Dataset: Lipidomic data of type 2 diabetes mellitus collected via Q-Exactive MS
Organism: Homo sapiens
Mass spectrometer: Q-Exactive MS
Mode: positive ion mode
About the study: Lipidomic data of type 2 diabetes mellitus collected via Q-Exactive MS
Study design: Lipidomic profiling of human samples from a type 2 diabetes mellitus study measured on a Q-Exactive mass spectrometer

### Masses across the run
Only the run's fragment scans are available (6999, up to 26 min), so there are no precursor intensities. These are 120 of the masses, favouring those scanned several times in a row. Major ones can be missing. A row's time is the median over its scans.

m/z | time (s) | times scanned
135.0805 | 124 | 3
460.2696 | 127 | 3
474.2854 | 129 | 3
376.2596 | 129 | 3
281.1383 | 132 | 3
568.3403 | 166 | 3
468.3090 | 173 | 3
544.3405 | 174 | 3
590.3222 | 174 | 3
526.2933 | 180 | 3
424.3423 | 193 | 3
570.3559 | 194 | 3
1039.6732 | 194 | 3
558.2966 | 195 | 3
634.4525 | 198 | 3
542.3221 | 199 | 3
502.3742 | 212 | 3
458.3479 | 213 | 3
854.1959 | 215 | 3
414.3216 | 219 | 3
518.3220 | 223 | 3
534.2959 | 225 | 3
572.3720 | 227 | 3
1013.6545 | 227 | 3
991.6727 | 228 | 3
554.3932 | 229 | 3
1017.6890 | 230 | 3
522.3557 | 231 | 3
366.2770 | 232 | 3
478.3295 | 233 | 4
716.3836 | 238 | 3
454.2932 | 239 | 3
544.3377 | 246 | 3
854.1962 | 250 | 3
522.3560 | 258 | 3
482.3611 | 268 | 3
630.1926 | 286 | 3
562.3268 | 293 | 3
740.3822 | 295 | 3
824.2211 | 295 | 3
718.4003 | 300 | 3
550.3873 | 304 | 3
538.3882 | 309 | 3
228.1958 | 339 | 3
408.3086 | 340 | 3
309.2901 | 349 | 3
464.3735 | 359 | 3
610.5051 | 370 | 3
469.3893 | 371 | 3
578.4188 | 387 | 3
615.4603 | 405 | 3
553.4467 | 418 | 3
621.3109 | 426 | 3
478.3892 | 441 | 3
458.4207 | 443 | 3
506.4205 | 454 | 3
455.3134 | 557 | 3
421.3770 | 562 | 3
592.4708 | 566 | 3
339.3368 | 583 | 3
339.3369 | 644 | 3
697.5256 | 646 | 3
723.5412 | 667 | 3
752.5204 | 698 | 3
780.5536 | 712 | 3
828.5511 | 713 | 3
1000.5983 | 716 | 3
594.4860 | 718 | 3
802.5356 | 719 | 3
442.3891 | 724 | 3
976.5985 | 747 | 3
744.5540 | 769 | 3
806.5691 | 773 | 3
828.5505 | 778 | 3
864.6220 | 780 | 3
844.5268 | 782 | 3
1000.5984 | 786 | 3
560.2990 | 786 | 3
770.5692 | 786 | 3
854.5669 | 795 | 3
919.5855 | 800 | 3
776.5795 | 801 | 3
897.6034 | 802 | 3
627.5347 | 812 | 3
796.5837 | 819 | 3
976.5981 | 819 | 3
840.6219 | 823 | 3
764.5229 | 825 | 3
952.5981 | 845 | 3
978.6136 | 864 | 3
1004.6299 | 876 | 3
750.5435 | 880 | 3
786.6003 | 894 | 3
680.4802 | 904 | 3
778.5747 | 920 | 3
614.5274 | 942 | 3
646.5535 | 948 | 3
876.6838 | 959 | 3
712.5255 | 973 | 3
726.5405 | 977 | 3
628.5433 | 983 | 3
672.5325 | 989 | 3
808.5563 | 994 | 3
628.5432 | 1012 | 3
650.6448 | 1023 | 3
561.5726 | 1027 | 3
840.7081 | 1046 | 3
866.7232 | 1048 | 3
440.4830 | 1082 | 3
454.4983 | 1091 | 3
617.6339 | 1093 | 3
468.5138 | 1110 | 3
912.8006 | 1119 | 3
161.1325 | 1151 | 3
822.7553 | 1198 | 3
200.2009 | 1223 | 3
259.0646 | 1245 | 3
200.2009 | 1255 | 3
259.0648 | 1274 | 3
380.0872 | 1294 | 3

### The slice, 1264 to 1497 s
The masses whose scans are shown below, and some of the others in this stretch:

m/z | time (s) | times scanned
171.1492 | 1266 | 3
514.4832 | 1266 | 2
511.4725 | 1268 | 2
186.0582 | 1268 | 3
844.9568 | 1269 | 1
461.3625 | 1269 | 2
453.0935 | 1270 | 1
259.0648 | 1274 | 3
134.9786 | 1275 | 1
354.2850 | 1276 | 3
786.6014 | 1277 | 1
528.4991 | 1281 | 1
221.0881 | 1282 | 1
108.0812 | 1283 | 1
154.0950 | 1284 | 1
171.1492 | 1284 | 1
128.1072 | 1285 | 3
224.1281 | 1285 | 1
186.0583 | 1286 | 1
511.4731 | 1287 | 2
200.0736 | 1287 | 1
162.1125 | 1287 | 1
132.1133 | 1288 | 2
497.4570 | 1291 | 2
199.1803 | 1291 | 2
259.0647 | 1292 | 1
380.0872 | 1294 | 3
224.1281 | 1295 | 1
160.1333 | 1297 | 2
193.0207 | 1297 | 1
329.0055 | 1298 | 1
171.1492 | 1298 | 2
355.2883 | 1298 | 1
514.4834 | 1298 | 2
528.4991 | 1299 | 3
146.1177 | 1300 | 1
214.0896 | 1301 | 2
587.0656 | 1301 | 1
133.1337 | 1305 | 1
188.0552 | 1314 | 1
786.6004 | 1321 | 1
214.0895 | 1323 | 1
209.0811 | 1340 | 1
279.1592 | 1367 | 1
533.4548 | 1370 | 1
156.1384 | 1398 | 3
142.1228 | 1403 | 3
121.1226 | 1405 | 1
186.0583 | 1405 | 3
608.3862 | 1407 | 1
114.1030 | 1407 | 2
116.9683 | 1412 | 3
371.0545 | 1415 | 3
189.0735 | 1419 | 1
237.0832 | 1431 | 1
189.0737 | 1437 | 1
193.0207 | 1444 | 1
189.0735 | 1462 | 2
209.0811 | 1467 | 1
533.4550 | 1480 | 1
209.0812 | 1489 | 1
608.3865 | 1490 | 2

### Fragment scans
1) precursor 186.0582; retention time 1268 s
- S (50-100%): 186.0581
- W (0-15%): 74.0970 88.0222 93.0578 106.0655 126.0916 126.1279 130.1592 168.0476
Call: Tentative composition C8H12NO2S+.
Annotated peaks:
- 88.0222: C3H6NS+
- 93.0578: C6H7N+•
- 106.0655: C7H8N+
- 126.0916: C7H12NO+
- 168.0476: C8H10NOS+
- 186.0581: C8H12NO2S+ precursor

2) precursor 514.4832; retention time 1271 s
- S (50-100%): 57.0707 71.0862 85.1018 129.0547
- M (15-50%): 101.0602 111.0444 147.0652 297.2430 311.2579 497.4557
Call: Likely formula C31H60O4 ([M+NH4]+, ion C31H64NO4+). Likely class: Fatty Acyls.
Candidates for C31H60O4 [M+NH4]+, with the chance of each:
- 1-O-dodecyl 6-O-tridecyl hexanedioate, CCCCCCCCCCCCCOC(=O)CCCCC(=O)OCCCCCCCCCCCC (0.11)
- CC(C)CCCCCCCCCCOC(=O)CCCCC(=O)OCCCCCCCCCC(C)C (in silico) (0.04)
- something else (0.85)
Annotated peaks:
- 57.0707: C4H9+
- 71.0862: C5H11+
- 85.1018: C6H13+
- 101.0602: C5H9O2+
- 111.0444: C6H7O2+
- 129.0547: C6H9O3+
- 147.0652: C6H11O4+

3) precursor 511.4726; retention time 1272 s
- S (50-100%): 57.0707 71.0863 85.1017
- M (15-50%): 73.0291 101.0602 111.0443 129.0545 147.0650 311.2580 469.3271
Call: Composition C32H63O4+; not identified further. Likely class: Fatty Acyls.
Annotated peaks:
- 57.0707: C4H9+
- 71.0863: C5H11+
- 73.0291: C3H5O2+
- 85.1017: C6H13+
- 101.0602: C5H9O2+
- 111.0443: C6H7O2+
- 129.0545: C6H9O3+
- 147.0650: C6H11O4+

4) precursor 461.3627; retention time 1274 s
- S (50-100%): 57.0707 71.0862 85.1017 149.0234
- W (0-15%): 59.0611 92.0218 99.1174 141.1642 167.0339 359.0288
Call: Composition C29H49O4+; not identified further. Likely class: Benzene and substituted derivatives.
Annotated peaks:
- 57.0707: C4H9+
- 71.0862: C5H11+
- 85.1017: C6H13+
- 99.1174: C7H15+
- 141.1642: C10H21+
- 149.0234: C8H5O3+
- 167.0339: C8H7O4+

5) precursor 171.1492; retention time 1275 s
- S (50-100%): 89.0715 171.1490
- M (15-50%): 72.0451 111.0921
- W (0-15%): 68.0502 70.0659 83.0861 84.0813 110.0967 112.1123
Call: Likely formula C9H18N2O ([M+H]+, ion C9H19N2O+).
Candidates for C9H18N2O [M+H]+, with the chance of each:
- 3-Cyclohexyl-1,1-dimethylurea, CN(C)C(=O)NC1CCCCC1 (0.28)
- something else (0.72)
Annotated peaks:
- 70.0659: C4H8N+
- 72.0451: C3H6NO+
- 83.0861: C6H11+
- 84.0813: C5H10N+
- 89.0715: C3H9N2O+
- 110.0967: C7H12N+
- 111.0921: C6H11N2+
- 112.1123: C7H14N+
- 171.1490: C9H19N2O+ precursor

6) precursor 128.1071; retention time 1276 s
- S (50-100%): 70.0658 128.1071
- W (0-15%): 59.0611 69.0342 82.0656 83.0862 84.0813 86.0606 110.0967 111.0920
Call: Composition C7H14NO+; not identified further.
Annotated peaks:
- 70.0658: C4H8N+
- 83.0862: C6H11+
- 84.0813: C5H10N+
- 86.0606: C4H8NO+
- 110.0967: C7H12N+
- 128.1071: C7H14NO+ precursor

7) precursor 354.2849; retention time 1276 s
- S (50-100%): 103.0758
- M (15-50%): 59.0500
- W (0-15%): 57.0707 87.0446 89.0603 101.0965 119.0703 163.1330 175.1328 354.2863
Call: Likely formula C17H36O6 ([M+NH4]+, ion C17H40NO6+). Likely class: Organooxygen compounds.
Candidates for C17H36O6 [M+NH4]+, with the chance of each:
- CCCCOCCOCCOCOCCOCCOCCCC (0.42)
- something else (0.58)
Annotated peaks:
- 59.0500: C3H7O+
- 87.0446: C4H7O2+
- 103.0758: C5H11O2+
- 175.1328: C9H19O3+
- 354.2863: C17H40NO6+ precursor

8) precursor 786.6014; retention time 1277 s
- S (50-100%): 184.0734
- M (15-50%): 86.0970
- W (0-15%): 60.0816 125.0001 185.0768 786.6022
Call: phosphatidylcholine; PC 36:2; C44H84NO8P; [M+H]+.
Annotated peaks:
- 60.0816: C3H10N+
- 86.0970: C5H12N+
- 125.0001: C2H6O4P+
- 184.0734: C5H15NO4P+
- 786.6022: C44H85NO8P+ precursor

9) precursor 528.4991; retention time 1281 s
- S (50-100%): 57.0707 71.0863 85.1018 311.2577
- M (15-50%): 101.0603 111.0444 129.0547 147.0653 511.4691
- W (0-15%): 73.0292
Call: Likely formula C32H62O4 ([M+NH4]+, ion C32H66NO4+). Likely class: Fatty Acyls.
Candidates for C32H62O4 [M+NH4]+, with the chance of each:
- bis(11-methyldodecyl) hexanedioate, CC(C)CCCCCCCCCCOC(=O)CCCCC(=O)OCCCCCCCCCCC(C)C (0.23)
- ditridecyl hexanedioate, CCCCCCCCCCCCCOC(=O)CCCCC(=O)OCCCCCCCCCCCCC (0.06)
- bis(3-butylnonyl) hexanedioate, CCCCCCC(CCCC)CCOC(=O)CCCCC(=O)OCCC(CCCC)CCCCCC (0.05)
- something else (0.66)
Annotated peaks:
- 57.0707: C4H9+
- 71.0863: C5H11+
- 73.0292: C3H5O2+
- 85.1018: C6H13+
- 101.0603: C5H9O2+
- 111.0444: C6H7O2+
- 129.0547: C6H9O3+
- 147.0653: C6H11O4+

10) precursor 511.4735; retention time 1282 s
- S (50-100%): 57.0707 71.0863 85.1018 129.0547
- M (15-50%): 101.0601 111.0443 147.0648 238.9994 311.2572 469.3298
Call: Composition C32H63O4+; not identified further. Likely class: Fatty Acyls.
Annotated peaks:
- 57.0707: C4H9+
- 71.0863: C5H11+
- 85.1018: C6H13+
- 101.0601: C5H9O2+
- 111.0443: C6H7O2+
- 129.0547: C6H9O3+
- 147.0648: C6H11O4+

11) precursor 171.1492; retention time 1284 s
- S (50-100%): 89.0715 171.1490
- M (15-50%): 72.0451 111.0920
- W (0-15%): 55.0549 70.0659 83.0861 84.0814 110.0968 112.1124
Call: Likely formula C9H18N2O ([M+H]+, ion C9H19N2O+).
Candidates for C9H18N2O [M+H]+, with the chance of each:
- 3-Cyclohexyl-1,1-dimethylurea, CN(C)C(=O)NC1CCCCC1 (0.28)
- something else (0.72)
Annotated peaks:
- 55.0549: C4H7+
- 70.0659: C4H8N+
- 72.0451: C3H6NO+
- 83.0861: C6H11+
- 84.0814: C5H10N+
- 89.0715: C3H9N2O+
- 110.0968: C7H12N+
- 111.0920: C6H11N2+
- 112.1124: C7H14N+
- 171.1490: C9H19N2O+ precursor

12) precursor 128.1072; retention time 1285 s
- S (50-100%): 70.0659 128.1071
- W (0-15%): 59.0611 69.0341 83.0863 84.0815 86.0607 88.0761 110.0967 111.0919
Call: Composition C7H14NO+; not identified further.
Annotated peaks:
- 70.0659: C4H8N+
- 83.0863: C6H11+
- 84.0815: C5H10N+
- 86.0607: C4H8NO+
- 110.0967: C7H12N+
- 128.1071: C7H14NO+ precursor

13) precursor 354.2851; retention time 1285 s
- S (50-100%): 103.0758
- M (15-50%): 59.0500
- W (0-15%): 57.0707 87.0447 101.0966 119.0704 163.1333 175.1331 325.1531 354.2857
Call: Likely formula C17H36O6 ([M+NH4]+, ion C17H40NO6+). Likely class: Organooxygen compounds.
Candidates for C17H36O6 [M+NH4]+, with the chance of each:
- CCCCOCCOCCOCOCCOCCOCCCC (0.42)
- something else (0.58)
Annotated peaks:
- 59.0500: C3H7O+
- 87.0447: C4H7O2+
- 103.0758: C5H11O2+
- 175.1331: C9H19O3+
- 354.2857: C17H40NO6+ precursor

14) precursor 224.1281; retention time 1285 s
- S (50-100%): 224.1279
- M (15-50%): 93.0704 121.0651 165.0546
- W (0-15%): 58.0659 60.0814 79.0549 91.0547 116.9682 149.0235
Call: Composition C12H18NO3+; not identified further.
Candidates for C12H18NO3 [M]+, with the chance of each:
- tyrosine betaine, C[N+](C)(C)C(Cc1ccc(O)cc1)C(=O)O (0.10)
- C[N+](C)(C)CC(OC(=O)O)c1ccccc1 (in silico) (0.05)
- something else (0.85)
Annotated peaks:
- 58.0659: C3H8N+
- 60.0814: C3H10N+
- 79.0549: C6H7+
- 91.0547: C7H7+
- 93.0704: C7H9+
- 121.0651: C8H9O+
- 165.0546: C9H9O3+
- 224.1279: C12H18NO3+ precursor

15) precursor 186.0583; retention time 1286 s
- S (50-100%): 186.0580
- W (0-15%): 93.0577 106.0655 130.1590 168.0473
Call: Composition C8H12NO2S+; not identified further. May be an in-source fragment.
Annotated peaks:
- 93.0577: C6H7N+•
- 106.0655: C7H8N+
- 186.0580: C8H12NO2S+ precursor

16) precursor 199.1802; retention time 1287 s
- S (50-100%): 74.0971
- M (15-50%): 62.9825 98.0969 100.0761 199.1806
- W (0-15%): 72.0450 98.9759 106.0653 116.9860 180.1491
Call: Likely formula C11H22N2O ([M+H]+, ion C11H23N2O+).
Candidates for C11H22N2O [M+H]+, with the chance of each:
- 3-cyclohexyl-1,1-diethylurea, CCN(CC)C(=O)NC1CCCCC1 (0.13)
- something else (0.87)
Annotated peaks:
- 72.0450: C3H6NO+
- 74.0971: C4H12N+
- 98.0969: C6H12N+
- 100.0761: C5H10NO+
- 106.0653: C7H8N+
- 199.1806: C11H23N2O+ precursor

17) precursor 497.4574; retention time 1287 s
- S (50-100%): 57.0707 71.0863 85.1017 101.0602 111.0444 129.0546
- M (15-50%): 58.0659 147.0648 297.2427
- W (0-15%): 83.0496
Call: Composition C31H61O4+; not identified further.
Annotated peaks:
- 57.0707: C4H9+
- 71.0863: C5H11+
- 83.0496: C5H7O+
- 85.1017: C6H13+
- 101.0602: C5H9O2+
- 111.0444: C6H7O2+
- 129.0546: C6H9O3+
- 147.0648: C6H11O4+
- 297.2427: C18H33O3+

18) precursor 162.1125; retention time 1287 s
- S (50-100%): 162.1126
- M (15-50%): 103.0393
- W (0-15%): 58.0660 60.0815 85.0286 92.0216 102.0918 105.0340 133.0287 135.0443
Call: [M]+ of C7H16NO3; best candidate, uncertain: Carnitine, C[N+](C)(C)CC(O)CC(=O)O.
Candidates for C7H16NO3 [M]+, with the chance of each:
- Carnitine, C[N+](C)(C)CC(O)CC(=O)O (0.55)
- CC(=O)OC(O)C[N+](C)(C)C (in silico) (0.09)
- (2-hydroxy-3-methoxy-3-oxopropyl)-trimethylazanium, COC(=O)C(O)C[N+](C)(C)C (0.03)
- something else (0.33)
Annotated peaks:
- 58.0660: C3H8N+
- 60.0815: C3H10N+
- 85.0286: C4H5O2+
- 102.0918: C5H12NO+
- 103.0393: C4H7O3+
- 162.1126: C7H16NO3+ precursor

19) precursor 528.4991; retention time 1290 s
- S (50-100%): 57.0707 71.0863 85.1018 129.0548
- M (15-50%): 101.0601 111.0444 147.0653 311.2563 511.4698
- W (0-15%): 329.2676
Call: Likely formula C32H62O4 ([M+NH4]+, ion C32H66NO4+). Likely class: Fatty Acyls.
Candidates for C32H62O4 [M+NH4]+, with the chance of each:
- bis(11-methyldodecyl) hexanedioate, CC(C)CCCCCCCCCCOC(=O)CCCCC(=O)OCCCCCCCCCCC(C)C (0.23)
- ditridecyl hexanedioate, CCCCCCCCCCCCCOC(=O)CCCCC(=O)OCCCCCCCCCCCCC (0.06)
- bis(3-butylnonyl) hexanedioate, CCCCCCC(CCCC)CCOC(=O)CCCCC(=O)OCCC(CCCC)CCCCCC (0.05)
- something else (0.66)
Annotated peaks:
- 57.0707: C4H9+
- 71.0863: C5H11+
- 85.1018: C6H13+
- 101.0601: C5H9O2+
- 111.0444: C6H7O2+
- 129.0548: C6H9O3+
- 147.0653: C6H11O4+

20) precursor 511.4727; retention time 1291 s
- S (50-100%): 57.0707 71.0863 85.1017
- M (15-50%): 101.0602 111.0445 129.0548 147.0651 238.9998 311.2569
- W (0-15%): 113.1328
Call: Composition C32H63O4+; not identified further. Likely class: Fatty Acyls.
Annotated peaks:
- 57.0707: C4H9+
- 71.0863: C5H11+
- 85.1017: C6H13+
- 101.0602: C5H9O2+
- 111.0445: C6H7O2+
- 113.1328: C8H17+
- 129.0548: C6H9O3+
- 147.0651: C6H11O4+

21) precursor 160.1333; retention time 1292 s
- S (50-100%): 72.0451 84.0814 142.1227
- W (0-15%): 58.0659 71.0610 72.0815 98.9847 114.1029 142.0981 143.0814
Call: Composition C8H18NO2+; not identified further.
Annotated peaks:
- 58.0659: C3H8N+
- 72.0451: C3H6NO+
- 72.0815: C4H10N+
- 84.0814: C5H10N+
- 142.1227: C8H16NO+

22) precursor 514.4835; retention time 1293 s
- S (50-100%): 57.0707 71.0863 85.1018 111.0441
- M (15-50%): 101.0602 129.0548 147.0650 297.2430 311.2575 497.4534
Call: Likely formula C31H60O4 ([M+NH4]+, ion C31H64NO4+). Likely class: Fatty Acyls.
Candidates for C31H60O4 [M+NH4]+, with the chance of each:
- 1-O-dodecyl 6-O-tridecyl hexanedioate, CCCCCCCCCCCCCOC(=O)CCCCC(=O)OCCCCCCCCCCCC (0.11)
- CC(C)CCCCCCCCCCOC(=O)CCCCC(=O)OCCCCCCCCCC(C)C (in silico) (0.04)
- something else (0.85)
Annotated peaks:
- 57.0707: C4H9+
- 71.0863: C5H11+
- 85.1018: C6H13+
- 101.0602: C5H9O2+
- 111.0441: C6H7O2+
- 129.0548: C6H9O3+
- 147.0650: C6H11O4+

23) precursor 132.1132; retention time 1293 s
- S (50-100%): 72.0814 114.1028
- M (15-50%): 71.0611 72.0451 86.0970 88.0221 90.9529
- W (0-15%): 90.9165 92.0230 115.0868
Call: Composition C5H14N3O+; not identified further.
Annotated peaks:
- 71.0611: C3H7N2+
- 72.0451: C3H6NO+
- 72.0814: C4H10N+
- 114.1028: C5H12N3+
- 115.0868: C5H11N2O+

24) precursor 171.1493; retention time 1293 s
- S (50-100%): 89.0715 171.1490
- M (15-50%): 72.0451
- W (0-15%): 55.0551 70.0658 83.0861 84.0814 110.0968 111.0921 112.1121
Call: Likely formula C9H18N2O ([M+H]+, ion C9H19N2O+).
Candidates for C9H18N2O [M+H]+, with the chance of each:
- 3-Cyclohexyl-1,1-dimethylurea, CN(C)C(=O)NC1CCCCC1 (0.28)
- something else (0.72)
Annotated peaks:
- 55.0551: C4H7+
- 70.0658: C4H8N+
- 72.0451: C3H6NO+
- 83.0861: C6H11+
- 84.0814: C5H10N+
- 89.0715: C3H9N2O+
- 110.0968: C7H12N+
- 111.0921: C6H11N2+
- 112.1121: C7H14N+
- 171.1490: C9H19N2O+ precursor

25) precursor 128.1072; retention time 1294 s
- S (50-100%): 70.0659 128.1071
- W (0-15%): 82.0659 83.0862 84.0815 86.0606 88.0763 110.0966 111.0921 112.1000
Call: Composition C7H14NO+; not identified further.
Annotated peaks:
- 70.0659: C4H8N+
- 84.0815: C5H10N+
- 110.0966: C7H12N+
- 128.1071: C7H14NO+ precursor

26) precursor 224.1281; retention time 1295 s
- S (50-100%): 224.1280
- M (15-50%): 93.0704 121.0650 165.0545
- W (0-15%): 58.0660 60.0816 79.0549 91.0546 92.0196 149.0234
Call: Composition C12H18NO3+; not identified further.
Candidates for C12H18NO3 [M]+, with the chance of each:
- tyrosine betaine, C[N+](C)(C)C(Cc1ccc(O)cc1)C(=O)O (0.10)
- C[N+](C)(C)CC(OC(=O)O)c1ccccc1 (in silico) (0.05)
- something else (0.85)
Annotated peaks:
- 58.0660: C3H8N+
- 60.0816: C3H10N+
- 79.0549: C6H7+
- 91.0546: C7H7+
- 93.0704: C7H9+
- 121.0650: C8H9O+
- 165.0545: C9H9O3+
- 224.1280: C12H18NO3+ precursor

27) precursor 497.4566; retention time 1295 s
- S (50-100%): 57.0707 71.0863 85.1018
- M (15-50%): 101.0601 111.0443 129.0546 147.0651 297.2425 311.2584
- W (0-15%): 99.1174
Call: Composition C31H61O4+; not identified further. Likely class: Fatty Acyls.
Annotated peaks:
- 57.0707: C4H9+
- 71.0863: C5H11+
- 85.1018: C6H13+
- 99.1174: C7H15+
- 101.0601: C5H9O2+
- 111.0443: C6H7O2+
- 129.0546: C6H9O3+
- 147.0651: C6H11O4+
- 311.2584: C19H35O3+

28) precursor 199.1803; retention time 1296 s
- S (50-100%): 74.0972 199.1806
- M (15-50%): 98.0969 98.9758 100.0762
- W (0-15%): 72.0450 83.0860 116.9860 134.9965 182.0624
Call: Likely formula C11H22N2O ([M+H]+, ion C11H23N2O+).
Candidates for C11H22N2O [M+H]+, with the chance of each:
- 3-cyclohexyl-1,1-diethylurea, CCN(CC)C(=O)NC1CCCCC1 (0.14)
- something else (0.86)
Annotated peaks:
- 72.0450: C3H6NO+
- 74.0972: C4H12N+
- 83.0860: C6H11+
- 98.0969: C6H12N+
- 100.0762: C5H10NO+
- 199.1806: C11H23N2O+ precursor

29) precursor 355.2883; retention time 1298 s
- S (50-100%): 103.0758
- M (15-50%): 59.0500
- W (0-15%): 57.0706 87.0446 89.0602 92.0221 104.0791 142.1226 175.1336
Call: Likely formula C17H36O6 ([M+NH4]+, ion C17H40NO6+). Likely class: Organooxygen compounds. The selected precursor is its M+1 isotope peak.

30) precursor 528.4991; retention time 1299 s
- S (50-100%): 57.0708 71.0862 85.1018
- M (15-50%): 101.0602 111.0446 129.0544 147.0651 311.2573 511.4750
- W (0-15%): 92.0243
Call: Likely formula C32H62O4 ([M+NH4]+, ion C32H66NO4+). Likely class: Fatty Acyls.
Candidates for C32H62O4 [M+NH4]+, with the chance of each:
- bis(11-methyldodecyl) hexanedioate, CC(C)CCCCCCCCCCOC(=O)CCCCC(=O)OCCCCCCCCCCC(C)C (0.23)
- ditridecyl hexanedioate, CCCCCCCCCCCCCOC(=O)CCCCC(=O)OCCCCCCCCCCCCC (0.06)
- bis(3-butylnonyl) hexanedioate, CCCCCCC(CCCC)CCOC(=O)CCCCC(=O)OCCC(CCCC)CCCCCC (0.05)
- something else (0.66)
Annotated peaks:
- 57.0708: C4H9+
- 71.0862: C5H11+
- 85.1018: C6H13+
- 101.0602: C5H9O2+
- 111.0446: C6H7O2+
- 129.0544: C6H9O3+
- 147.0651: C6H11O4+
- 511.4750: C32H63O4+

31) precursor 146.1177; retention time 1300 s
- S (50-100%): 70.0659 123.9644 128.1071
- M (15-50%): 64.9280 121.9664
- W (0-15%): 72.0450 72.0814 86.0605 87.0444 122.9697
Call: Composition C7H16NO2+; not identified further.
Annotated peaks:
- 70.0659: C4H8N+
- 72.0450: C3H6NO+
- 72.0814: C4H10N+
- 86.0605: C4H8NO+
- 87.0444: C4H7O2+
- 128.1071: C7H14NO+

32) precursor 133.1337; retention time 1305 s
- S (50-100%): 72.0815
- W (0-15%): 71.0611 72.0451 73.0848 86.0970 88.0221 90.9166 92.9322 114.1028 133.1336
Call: Likely formula C6H16N2O ([M+H]+, ion C6H17N2O+).
Annotated peaks:
- 72.0815: C4H10N+
- 133.1336: C6H17N2O+ precursor

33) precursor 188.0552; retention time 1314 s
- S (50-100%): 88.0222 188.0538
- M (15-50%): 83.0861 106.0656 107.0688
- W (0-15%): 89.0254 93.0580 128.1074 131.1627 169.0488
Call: Formula: undetermined. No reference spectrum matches.

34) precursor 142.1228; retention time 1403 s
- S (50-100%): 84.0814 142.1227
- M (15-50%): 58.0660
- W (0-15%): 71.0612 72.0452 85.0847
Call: Likely formula C8H15NO ([M+H]+, ion C8H16NO+).
Annotated peaks:
- 58.0660: C3H8N+
- 84.0814: C5H10N+
- 142.1227: C8H16NO+ precursor

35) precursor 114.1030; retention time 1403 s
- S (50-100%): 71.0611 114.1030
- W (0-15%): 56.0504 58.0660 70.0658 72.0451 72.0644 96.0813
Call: Likely formula C5H11N3 ([M+H]+, ion C5H12N3+).
Annotated peaks:
- 58.0660: C3H8N+
- 71.0611: C3H7N2+
- 114.1030: C5H12N3+ precursor

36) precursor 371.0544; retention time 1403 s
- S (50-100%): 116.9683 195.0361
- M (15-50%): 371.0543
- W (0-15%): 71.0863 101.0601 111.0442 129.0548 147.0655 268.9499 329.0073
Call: Likely metal adduct ion.

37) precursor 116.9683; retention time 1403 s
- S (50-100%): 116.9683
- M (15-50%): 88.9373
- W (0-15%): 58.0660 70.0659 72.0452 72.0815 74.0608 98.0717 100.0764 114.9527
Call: Likely inorganic or metal-containing ion.

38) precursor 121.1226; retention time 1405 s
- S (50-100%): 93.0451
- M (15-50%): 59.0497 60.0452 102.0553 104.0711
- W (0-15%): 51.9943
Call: Formula: undetermined. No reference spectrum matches.

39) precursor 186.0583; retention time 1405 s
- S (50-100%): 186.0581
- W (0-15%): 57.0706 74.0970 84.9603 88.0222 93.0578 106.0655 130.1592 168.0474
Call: Tentative composition C8H12NO2S+.
Annotated peaks:
- 57.0706: C4H9+
- 88.0222: C3H6NS+
- 93.0578: C6H7N+•
- 106.0655: C7H8N+
- 168.0474: C8H10NOS+
- 186.0581: C8H12NO2S+ precursor

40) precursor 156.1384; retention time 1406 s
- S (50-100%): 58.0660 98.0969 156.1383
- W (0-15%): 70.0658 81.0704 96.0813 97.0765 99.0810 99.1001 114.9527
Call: [M+H]+ of C9H17NO; best candidate, uncertain: Triacetonamine, CC1(C)CC(=O)CC(C)(C)N1.
Candidates for C9H17NO [M+H]+, with the chance of each:
- Triacetonamine, CC1(C)CC(=O)CC(C)(C)N1 (0.66)
- something else (0.34)
Annotated peaks:
- 58.0660: C3H8N+
- 70.0658: C4H8N+
- 96.0813: C6H10N+
- 98.0969: C6H12N+
- 156.1383: C9H18NO+ precursor

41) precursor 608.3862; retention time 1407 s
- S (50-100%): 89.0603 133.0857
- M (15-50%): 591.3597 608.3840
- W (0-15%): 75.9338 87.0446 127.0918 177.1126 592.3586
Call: [M+NH4]+ of C26H54O14; best candidate, uncertain: HO-PEG13-OH, OCCOCCOCCOCCOCCOCCOCCOCCOCCOCCOCCOCCOCCO. Likely class: Organooxygen compounds.
Candidates for C26H54O14 [M+NH4]+, with the chance of each:
- HO-PEG13-OH, OCCOCCOCCOCCOCCOCCOCCOCCOCCOCCOCCOCCOCCO (0.70)
- something else (0.30)
Annotated peaks:
- 87.0446: C4H7O2+
- 89.0603: C4H9O2+
- 133.0857: C6H13O3+
- 177.1126: C8H17O4+
- 591.3597: C26H55O14+
- 608.3840: C26H58NO14+ precursor

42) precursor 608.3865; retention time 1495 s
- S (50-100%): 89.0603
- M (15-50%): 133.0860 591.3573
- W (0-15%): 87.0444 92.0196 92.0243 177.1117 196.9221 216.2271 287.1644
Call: [M+NH4]+ of C26H54O14; probably HO-PEG13-OH, OCCOCCOCCOCCOCCOCCOCCOCCOCCOCCOCCOCCOCCO or a near isomer. Likely class: Organooxygen compounds.
Candidates for C26H54O14 [M+NH4]+, with the chance of each:
- HO-PEG13-OH, OCCOCCOCCOCCOCCOCCOCCOCCOCCOCCOCCOCCOCCO (0.48)
- something else (0.52)
Annotated peaks:
- 87.0444: C4H7O2+
- 89.0603: C4H9O2+
- 133.0860: C6H13O3+
- 287.1644: C18H23O3+

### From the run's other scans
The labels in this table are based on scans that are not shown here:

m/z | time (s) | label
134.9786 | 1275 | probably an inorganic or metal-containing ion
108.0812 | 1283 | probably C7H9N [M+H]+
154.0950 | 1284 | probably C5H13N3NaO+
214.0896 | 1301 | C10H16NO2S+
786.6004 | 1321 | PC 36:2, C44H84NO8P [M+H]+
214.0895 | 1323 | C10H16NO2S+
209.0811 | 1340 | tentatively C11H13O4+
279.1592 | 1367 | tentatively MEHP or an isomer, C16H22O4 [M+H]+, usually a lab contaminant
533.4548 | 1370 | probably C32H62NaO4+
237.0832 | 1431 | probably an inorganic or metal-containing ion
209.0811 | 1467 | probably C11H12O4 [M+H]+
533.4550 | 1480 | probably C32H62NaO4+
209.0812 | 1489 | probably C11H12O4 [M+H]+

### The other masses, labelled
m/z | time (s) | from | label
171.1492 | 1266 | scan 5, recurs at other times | probably C9H18N2O [M+H]+ (perhaps background, or a peak's tail)
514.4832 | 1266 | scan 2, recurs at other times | probably C31H60O4 [M+NH4]+ (perhaps background, or a peak's tail)
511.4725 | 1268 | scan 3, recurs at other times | C32H63O4+ (perhaps background, or a peak's tail)
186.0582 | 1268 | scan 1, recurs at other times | tentatively C8H12NO2S+ (perhaps background, or a peak's tail)
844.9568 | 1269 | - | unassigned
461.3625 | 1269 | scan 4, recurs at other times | C29H49O4+ (perhaps background, or a peak's tail)
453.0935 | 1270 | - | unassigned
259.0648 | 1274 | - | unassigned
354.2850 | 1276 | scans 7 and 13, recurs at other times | probably C17H36O6 [M+NH4]+ (perhaps background, or a peak's tail)
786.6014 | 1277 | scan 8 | PC 36:2, C44H84NO8P [M+H]+
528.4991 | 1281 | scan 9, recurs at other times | probably C32H62O4 [M+NH4]+ (perhaps background, or a peak's tail)
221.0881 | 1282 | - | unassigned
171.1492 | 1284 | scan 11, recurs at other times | probably C9H18N2O [M+H]+ (perhaps background, or a peak's tail)
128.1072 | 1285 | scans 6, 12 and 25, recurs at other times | C7H14NO+ (perhaps background, or a peak's tail)
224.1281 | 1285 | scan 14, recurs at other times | C12H18NO3+ (perhaps background, or a peak's tail)
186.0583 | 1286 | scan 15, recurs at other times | probably C8H12NO2S+ (perhaps background, or a peak's tail)
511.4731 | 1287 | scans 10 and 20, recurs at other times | C32H63O4+ (perhaps background, or a peak's tail)
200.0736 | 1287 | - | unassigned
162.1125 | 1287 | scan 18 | tentatively Carnitine, C7H16NO3 [M]+
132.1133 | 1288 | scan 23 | C5H14N3O+
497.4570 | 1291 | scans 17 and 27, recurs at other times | C31H61O4+ (perhaps background, or a peak's tail)
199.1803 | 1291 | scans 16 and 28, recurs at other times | probably C11H22N2O [M+H]+ (perhaps background, or a peak's tail)
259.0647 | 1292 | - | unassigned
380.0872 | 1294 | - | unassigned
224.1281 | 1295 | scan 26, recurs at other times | C12H18NO3+ (perhaps background, or a peak's tail)
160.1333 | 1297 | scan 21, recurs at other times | C8H18NO2+ (perhaps background, or a peak's tail)
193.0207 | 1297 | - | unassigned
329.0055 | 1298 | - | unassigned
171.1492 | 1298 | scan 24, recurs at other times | probably C9H18N2O [M+H]+ (perhaps background, or a peak's tail)
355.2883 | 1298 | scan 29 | perhaps an isotope peak of C17H40NO6+
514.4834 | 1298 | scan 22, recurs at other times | probably C31H60O4 [M+NH4]+ (perhaps background, or a peak's tail)
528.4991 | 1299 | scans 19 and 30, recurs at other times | probably C32H62O4 [M+NH4]+ (perhaps background, or a peak's tail)
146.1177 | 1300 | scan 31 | C7H16NO2+
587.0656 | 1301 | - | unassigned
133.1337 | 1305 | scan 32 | probably C6H16N2O [M+H]+
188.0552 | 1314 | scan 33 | unassigned
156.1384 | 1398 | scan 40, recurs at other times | tentatively Triacetonamine, C9H17NO [M+H]+, usually a lab contaminant (perhaps background, or a peak's tail)
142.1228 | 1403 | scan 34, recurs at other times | probably C8H15NO [M+H]+ (perhaps background, or a peak's tail)
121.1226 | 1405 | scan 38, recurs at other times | unassigned (perhaps background, or a peak's tail)
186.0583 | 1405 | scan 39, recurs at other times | tentatively C8H12NO2S+ (perhaps background, or a peak's tail)
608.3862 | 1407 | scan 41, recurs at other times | tentatively HO-PEG13-OH, C26H54O14 [M+NH4]+, usually a lab contaminant (perhaps background, or a peak's tail)
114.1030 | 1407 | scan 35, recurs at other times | probably C5H11N3 [M+H]+ (perhaps background, or a peak's tail)
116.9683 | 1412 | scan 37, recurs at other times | probably an inorganic or metal-containing ion (perhaps background, or a peak's tail)
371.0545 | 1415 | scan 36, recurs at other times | probably a metal adduct ion (perhaps background, or a peak's tail)
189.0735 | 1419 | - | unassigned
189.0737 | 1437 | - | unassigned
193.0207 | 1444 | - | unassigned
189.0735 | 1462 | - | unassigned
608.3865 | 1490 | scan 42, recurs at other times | likely HO-PEG13-OH or an isomer, C26H54O14 [M+NH4]+, usually a lab contaminant (perhaps background, or a peak's tail)